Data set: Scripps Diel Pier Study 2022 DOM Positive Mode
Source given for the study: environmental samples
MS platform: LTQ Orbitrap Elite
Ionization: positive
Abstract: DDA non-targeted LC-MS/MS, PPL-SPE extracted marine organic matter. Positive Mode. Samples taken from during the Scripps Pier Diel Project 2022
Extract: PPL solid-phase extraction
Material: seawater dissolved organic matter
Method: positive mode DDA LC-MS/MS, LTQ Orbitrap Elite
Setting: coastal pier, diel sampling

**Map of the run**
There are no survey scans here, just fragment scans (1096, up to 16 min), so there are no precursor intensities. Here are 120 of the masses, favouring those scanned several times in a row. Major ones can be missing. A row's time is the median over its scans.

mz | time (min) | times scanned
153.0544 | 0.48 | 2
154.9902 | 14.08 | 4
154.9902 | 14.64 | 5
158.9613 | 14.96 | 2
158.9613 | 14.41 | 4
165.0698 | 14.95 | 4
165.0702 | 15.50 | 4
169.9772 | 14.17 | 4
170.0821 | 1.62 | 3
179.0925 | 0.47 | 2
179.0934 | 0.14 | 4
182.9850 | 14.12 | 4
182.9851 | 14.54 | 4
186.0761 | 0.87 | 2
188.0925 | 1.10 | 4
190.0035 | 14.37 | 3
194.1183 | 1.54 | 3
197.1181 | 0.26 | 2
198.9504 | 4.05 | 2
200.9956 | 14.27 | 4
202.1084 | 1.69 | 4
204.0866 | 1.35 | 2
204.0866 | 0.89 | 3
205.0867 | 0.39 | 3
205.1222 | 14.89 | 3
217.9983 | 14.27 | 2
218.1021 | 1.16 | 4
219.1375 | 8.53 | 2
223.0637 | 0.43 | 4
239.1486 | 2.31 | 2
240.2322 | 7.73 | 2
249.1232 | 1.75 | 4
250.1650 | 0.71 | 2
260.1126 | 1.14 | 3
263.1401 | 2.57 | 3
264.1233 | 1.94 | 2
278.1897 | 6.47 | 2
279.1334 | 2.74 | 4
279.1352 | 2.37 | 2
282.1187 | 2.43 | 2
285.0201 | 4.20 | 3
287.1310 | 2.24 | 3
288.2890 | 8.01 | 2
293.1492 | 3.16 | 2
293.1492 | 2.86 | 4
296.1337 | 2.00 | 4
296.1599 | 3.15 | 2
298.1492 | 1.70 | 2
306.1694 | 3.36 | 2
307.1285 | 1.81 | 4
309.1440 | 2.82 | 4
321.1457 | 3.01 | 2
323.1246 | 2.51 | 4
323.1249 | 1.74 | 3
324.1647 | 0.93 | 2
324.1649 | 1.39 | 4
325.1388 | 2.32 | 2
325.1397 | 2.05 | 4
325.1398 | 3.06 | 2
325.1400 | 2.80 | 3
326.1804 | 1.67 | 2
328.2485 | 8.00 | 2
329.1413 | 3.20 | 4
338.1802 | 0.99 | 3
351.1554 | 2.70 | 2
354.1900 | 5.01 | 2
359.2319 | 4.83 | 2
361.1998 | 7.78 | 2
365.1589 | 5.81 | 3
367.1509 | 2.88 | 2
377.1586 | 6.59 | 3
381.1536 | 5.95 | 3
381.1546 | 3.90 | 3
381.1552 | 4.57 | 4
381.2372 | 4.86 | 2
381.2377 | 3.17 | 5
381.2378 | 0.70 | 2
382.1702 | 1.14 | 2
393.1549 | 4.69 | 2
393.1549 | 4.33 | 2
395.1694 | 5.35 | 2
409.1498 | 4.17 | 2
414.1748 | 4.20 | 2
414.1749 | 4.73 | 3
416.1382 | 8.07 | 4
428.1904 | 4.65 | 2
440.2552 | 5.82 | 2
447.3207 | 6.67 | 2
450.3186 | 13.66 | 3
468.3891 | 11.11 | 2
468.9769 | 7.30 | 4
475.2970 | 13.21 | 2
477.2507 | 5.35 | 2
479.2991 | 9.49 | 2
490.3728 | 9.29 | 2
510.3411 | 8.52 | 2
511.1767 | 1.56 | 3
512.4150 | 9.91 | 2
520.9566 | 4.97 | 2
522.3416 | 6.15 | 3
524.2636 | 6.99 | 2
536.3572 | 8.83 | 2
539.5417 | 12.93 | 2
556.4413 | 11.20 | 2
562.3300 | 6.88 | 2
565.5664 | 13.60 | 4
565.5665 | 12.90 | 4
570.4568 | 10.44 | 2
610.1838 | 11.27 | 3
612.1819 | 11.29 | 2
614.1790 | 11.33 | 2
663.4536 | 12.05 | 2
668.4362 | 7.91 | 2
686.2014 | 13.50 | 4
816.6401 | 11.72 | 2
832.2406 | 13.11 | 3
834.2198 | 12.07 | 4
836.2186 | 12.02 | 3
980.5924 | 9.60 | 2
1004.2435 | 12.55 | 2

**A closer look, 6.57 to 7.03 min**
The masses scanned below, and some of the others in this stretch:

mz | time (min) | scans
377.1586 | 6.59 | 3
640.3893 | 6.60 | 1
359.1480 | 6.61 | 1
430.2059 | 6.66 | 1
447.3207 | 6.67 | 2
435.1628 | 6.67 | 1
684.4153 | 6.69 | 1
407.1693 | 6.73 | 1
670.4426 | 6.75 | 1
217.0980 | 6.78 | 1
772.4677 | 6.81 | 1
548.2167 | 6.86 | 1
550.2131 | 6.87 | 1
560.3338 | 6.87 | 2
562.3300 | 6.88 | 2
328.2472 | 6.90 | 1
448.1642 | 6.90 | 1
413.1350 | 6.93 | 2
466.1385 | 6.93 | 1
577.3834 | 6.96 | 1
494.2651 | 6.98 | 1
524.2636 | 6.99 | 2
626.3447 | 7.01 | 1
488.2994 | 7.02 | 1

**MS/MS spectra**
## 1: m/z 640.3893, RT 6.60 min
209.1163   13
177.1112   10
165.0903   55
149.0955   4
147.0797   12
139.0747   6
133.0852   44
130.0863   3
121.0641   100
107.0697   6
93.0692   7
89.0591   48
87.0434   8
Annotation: [M+NH4]+ of C30H54O13, probably OCCOCCOCCOCCOCCOCCOCCOCCOCCOCCOCCOCCOc1ccccc1. Estimated probability 0.75. Likely class: Phenol ethers.
Fragment ions: 87.0434 C4H7O2+; 89.0591 C4H9O2+ (*CCOCCO); 93.0692 C7H9+; 107.0697 C4H11O3+ (*OCCOCCO); 121.0641 C8H9O+ (*CCOc1ccccc1); 133.0852 C6H13O3+ (*CCOCCOCCO); 139.0747 C8H11O2+ (*OCCOc1ccccc1); 147.0797 C10H11O+; 149.0955 C10H13O+; 165.0903 C10H13O2+ (*CCOCCOc1ccccc1); 177.1112 C8H17O4+ (*CCOCCOCCOCCO); 209.1163 C12H17O3+ (*CCOCCOCCOc1ccccc1)
Candidates for C30H54O13 [M+NH4]+, with the chance of each: OCCOCCOCCOCCOCCOCCOCCOCCOCCOCCOCCOCCOc1ccccc1 (0.75); other (0.25)

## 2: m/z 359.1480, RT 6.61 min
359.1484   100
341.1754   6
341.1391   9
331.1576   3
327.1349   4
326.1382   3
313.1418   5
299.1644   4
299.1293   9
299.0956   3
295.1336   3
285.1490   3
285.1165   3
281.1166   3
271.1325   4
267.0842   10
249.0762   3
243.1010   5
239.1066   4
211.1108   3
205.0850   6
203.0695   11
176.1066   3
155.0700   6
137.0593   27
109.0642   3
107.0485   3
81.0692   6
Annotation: The ion is C20H23O6+. Estimated probability 1.00.
Fragment ions: 81.0692 C6H9+; 107.0485 C7H7O+; 109.0642 C7H9O+; 137.0593 C8H9O2+; 155.0700 C8H11O3+; 203.0695 C12H11O3+; 205.0850 C12H13O3+; 211.1108 C15H15O+; 239.1066 C16H15O2+; 243.1010 C15H15O3+; 267.0842 C13H15O6+; 271.1325 C17H19O3+; 281.1166 C18H17O3+; 313.1418 C19H21O4+; 359.1484 precursor

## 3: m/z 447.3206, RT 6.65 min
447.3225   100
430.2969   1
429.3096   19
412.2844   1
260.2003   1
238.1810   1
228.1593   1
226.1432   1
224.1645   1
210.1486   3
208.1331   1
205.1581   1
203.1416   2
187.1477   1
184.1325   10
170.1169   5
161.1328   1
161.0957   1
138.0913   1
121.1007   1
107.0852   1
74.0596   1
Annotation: The ion is C26H43N2O4+. Estimated probability 1.00.
Fragment ions: 107.0852 C8H11+; 170.1169 C9H16NO2+; 184.1325 C10H18NO2+; 203.1416 C14H19O+; 205.1581 C14H21O+; 208.1331 C12H18NO2+; 210.1486 C12H20NO2+; 226.1432 C12H20NO3+; 228.1593 C12H22NO3+; 260.2003 C17H26NO+; 429.3096 C26H41N2O3+; 447.3225 precursor
Candidates for C26H42N2O4 [M+H]+, with the chance of each: CC(C=CC1CC2(CO2)CC(CN)O1)=CCC1OC(C)C(NC(=O)C=CC(C)C)CC1C (0.23); CC1=NC2CCCCCCCC(=O)OC3CCC(CCCCCC(=O)OC1CC2)N=C3C (in silico) (0.03); other (0.74)

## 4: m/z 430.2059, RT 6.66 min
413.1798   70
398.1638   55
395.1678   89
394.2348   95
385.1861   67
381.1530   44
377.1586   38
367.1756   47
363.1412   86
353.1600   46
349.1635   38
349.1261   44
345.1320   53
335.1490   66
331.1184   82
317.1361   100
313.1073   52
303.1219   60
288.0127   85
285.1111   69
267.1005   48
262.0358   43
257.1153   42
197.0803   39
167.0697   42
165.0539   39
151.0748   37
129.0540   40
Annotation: Ion formula probably C20H32NO9+. Estimated probability 0.79.
Fragment ions: 129.0540 C6H9O3+; 151.0748 C9H11O2+; 165.0539 C9H9O3+; 167.0697 C9H11O3+; 197.0803 C10H13O4+; 267.1005 C17H15O3+; 285.1111 C17H17O4+; 303.1219 C17H19O5+; 317.1361 C18H21O5+; 335.1490 C18H23O6+; 345.1320 C19H21O6+; 349.1261 C18H21O7+; 349.1635 C19H25O6+; 363.1412 C19H23O7+; 377.1586 C20H25O7+; 381.1530 C19H25O8+; 395.1678 C20H27O8+; 413.1798 C20H29O9+

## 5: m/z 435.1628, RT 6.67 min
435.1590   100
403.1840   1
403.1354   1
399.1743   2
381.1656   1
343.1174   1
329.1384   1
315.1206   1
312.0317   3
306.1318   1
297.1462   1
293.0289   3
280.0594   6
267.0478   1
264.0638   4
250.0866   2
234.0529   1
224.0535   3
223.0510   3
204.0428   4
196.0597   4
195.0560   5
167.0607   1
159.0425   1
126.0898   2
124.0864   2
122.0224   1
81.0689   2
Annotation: Precursor loses CH4O to 403.1354. Low-mass fragments fit 124.0864 C6H10N3+, 81.0689 C6H9+.

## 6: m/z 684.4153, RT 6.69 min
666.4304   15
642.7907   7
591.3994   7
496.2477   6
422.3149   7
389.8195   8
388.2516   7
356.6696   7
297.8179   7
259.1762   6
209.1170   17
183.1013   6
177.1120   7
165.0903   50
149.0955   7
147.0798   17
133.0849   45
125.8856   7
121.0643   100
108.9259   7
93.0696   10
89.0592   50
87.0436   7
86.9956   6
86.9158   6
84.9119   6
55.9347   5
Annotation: [M+NH4]+ of C32H58O14; best candidate, uncertain: OCCOCCOCCOCCOCCOCCOCCOCCOCCOCCOCCOCCOCCOc1ccccc1. Estimated probability 0.57. Likely class: Phenol ethers.
Fragment ions: 87.0436 C4H7O2+; 89.0592 C4H9O2+; 93.0696 C7H9+; 121.0643 C8H9O+; 133.0849 C6H13O3+; 147.0798 C10H11O+; 149.0955 C10H13O+; 165.0903 C10H13O2+; 177.1120 C8H17O4+; 183.1013 C10H15O3+; 209.1170 C12H17O3+
Candidates for C32H58O14 [M+NH4]+, with the chance of each: OCCOCCOCCOCCOCCOCCOCCOCCOCCOCCOCCOCCOCCOc1ccccc1 (0.57); other (0.43)

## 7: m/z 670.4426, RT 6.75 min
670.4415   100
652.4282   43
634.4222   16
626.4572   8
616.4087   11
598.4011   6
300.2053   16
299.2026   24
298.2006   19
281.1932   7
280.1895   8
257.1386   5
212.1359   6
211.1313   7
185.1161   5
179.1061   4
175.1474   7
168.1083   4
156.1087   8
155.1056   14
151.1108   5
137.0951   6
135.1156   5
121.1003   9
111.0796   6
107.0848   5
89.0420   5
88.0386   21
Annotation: Ion formula probably C36H62NO10+. What was isolated is the M+2 isotope of that ion.

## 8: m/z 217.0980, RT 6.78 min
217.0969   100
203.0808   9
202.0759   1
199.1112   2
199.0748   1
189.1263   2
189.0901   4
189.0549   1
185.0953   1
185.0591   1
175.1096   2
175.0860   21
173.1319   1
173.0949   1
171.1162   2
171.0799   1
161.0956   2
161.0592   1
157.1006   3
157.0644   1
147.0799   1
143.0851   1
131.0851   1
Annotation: C12H13N2O2+; most likely C12H12N2O2 as [M+H]+. No structure assigned. Estimated probability 0.80.
Fragment ions: 143.0851 C11H11+; 147.0799 C10H11O+; 157.0644 C11H9O+; 161.0592 C10H9O2+; 161.0956 C11H13O+; 175.0860 C10H11N2O+; 203.0808 C11H11N2O2+; 217.0969 precursor

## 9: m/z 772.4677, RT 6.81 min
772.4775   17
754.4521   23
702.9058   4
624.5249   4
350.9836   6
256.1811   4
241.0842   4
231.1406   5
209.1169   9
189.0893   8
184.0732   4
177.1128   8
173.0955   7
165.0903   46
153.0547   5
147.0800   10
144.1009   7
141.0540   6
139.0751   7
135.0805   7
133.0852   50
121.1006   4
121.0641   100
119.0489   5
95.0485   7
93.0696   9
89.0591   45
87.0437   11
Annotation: The ion is C36H70NO16+. Estimated probability 0.98.
Fragment ions: 87.0437 C4H7O2+; 89.0591 C4H9O2+; 93.0696 C7H9+; 95.0485 C6H7O+; 119.0489 C8H7O+; 121.0641 C8H9O+; 121.1006 C9H13+; 133.0852 C6H13O3+; 135.0805 C9H11O+; 139.0751 C8H11O2+; 141.0540 C7H9O3+; 147.0800 C10H11O+; 153.0547 C8H9O3+; 165.0903 C10H13O2+; 173.0955 C12H13O+; 189.0893 C12H13O2+; 209.1169 C12H17O3+; 241.0842 C15H13O3+; 754.4521 C36H68NO15+

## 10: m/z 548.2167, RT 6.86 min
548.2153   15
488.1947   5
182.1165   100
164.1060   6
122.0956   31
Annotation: Tentative formulas, best first: C20H38NO16+ 0.63; C24H40NO9P2+ 0.26. Under C20H38NO16+: assigned ions: 488.1947 C18H34NO14+, 182.1165 C10H16NO2+, 164.1060 C10H14NO+, 122.0956 C8H12N+.

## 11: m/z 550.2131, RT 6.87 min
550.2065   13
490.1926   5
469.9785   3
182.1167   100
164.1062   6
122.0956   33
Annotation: Low-mass fragments fit 164.1062 C10H14NO+, 122.0956 C8H12N+.

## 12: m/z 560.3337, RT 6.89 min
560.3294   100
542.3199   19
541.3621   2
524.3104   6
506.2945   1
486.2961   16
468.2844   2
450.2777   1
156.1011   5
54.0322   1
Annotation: Tentative formulas, best first: C33H47NNaO5+ 0.22; C30H46N3O7+ 0.09. Precursor loses 2 H2O to 524.3104. Low-mass fragments fit 156.1011 C8H14NO2+.

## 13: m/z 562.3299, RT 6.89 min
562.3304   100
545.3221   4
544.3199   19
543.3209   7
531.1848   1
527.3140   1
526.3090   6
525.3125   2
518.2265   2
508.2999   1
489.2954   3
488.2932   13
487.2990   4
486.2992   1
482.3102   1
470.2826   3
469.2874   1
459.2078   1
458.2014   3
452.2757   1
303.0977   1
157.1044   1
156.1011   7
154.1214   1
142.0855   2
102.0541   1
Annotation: Precursor loses 2 H2O to 526.3090. Low-mass fragments fit 156.1011 C8H14NO2+, 142.0855 C7H12NO2+.

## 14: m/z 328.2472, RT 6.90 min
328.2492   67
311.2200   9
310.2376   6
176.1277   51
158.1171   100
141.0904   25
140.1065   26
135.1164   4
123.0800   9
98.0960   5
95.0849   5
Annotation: [M+H]+ of C18H33NO4; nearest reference C1CCCC(=O)NC(CC(C)C)C(O)CC(=O)OC(C)CCC1, or a close isomer.
Fragment ions: 123.0800 C8H11O+; 135.1164 C10H15+; 140.1065 C8H14NO+; 158.1171 C8H16NO2+; 176.1277 C8H18NO3+; 310.2376 C18H32NO3+; 328.2492 precursor

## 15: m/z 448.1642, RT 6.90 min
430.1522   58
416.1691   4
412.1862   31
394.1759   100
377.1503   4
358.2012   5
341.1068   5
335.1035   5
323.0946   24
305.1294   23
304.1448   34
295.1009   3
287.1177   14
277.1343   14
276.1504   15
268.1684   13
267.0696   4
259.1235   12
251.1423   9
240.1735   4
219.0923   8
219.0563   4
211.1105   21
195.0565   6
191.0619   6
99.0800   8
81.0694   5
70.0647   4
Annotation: Precursor loses H2O to 430.1522, HCl to 412.1862. Low-mass fragments fit 99.0800 C6H11O+, 81.0694 C6H9+.

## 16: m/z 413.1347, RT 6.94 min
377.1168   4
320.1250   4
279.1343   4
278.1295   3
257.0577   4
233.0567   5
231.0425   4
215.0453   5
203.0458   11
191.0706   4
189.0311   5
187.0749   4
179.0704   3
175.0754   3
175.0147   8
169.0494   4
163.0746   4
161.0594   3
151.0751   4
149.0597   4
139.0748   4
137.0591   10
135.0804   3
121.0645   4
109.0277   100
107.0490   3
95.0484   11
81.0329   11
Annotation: Tentative formulas, best first: C19H26O8P+ 0.79; C24H22NaO5+ 0.12. If right, neutral C19H25O8P, [M+H]+. Under C19H26O8P+: assigned ions: 233.0567 C9H14O5P+, 215.0453 C9H12O4P+, 203.0458 C8H12O4P+, 189.0311 C7H10O4P+, 187.0749 C12H11O2+, 175.0147 C6H8O4P+, 163.0746 C10H11O2+, 151.0751 C9H11O2+, 139.0748 C8H11O2+, 137.0591 C8H9O2+, 121.0645 C8H9O+, 109.0277 C6H5O2+, 95.0484 C6H7O+, 81.0329 C5H5O+.

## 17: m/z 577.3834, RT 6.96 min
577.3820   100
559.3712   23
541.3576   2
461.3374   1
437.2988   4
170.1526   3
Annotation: Ion formula probably C32H53N2O7+. Estimated probability 0.66.
Fragment ions: 170.1526 C10H20NO+; 437.2988 C24H41N2O5+; 461.3374 C27H45N2O4+; 559.3712 C32H51N2O6+; 577.3820 precursor

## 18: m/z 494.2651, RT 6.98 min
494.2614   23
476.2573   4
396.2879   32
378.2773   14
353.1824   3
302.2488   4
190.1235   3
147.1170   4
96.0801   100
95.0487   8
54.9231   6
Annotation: Precursor loses H3PO4 to 396.2879. Low-mass fragments fit 96.0801 C6H10N+, 95.0487 C6H7O+.

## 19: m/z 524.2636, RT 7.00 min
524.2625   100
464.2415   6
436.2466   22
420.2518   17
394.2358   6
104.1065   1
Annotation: Ion formula probably C30H38NO7+. Estimated probability 0.69.
Fragment ions: 104.1065 C5H14NO+; 394.2358 C25H32NO3+; 420.2518 C27H34NO3+; 436.2466 C27H34NO4+; 464.2415 C28H34NO5+; 524.2625 precursor

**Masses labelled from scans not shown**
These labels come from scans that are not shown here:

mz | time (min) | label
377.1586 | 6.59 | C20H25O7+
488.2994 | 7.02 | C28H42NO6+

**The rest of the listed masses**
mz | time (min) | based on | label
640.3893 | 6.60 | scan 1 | likely OCCOCCOCCOCCOCCOCCOCCOCCOCCOCCOCCOCCOc1ccccc1, C30H54O13 [M+NH4]+, usually a lab contaminant
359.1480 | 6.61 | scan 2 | C20H23O6+
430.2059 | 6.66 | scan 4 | tentatively C20H32NO9+
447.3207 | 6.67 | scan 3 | C26H43N2O4+
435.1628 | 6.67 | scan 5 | unlabelled
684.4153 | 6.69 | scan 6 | tentatively OCCOCCOCCOCCOCCOCCOCCOCCOCCOCCOCCOCCOCCOc1ccccc1, C32H58O14 [M+NH4]+, usually a lab contaminant
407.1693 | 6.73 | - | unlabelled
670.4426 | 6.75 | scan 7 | perhaps an isotope peak of C36H62NO10+
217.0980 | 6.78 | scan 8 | probably C12H12N2O2 [M+H]+
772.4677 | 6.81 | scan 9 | C36H70NO16+
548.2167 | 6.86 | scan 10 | unlabelled
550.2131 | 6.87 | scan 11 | unlabelled
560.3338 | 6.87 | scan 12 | unlabelled
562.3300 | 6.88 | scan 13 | unlabelled
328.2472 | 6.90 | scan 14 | tentatively CC(C)CC1NC(=O)CCCCCCCC(C)OC(=O)CC1O or an isomer, C18H33NO4 [M+H]+
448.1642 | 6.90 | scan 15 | unlabelled
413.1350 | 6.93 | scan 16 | unlabelled
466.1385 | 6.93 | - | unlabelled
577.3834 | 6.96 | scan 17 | tentatively C32H53N2O7+
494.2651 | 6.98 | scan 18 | unlabelled
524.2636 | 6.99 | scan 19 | tentatively C30H38NO7+
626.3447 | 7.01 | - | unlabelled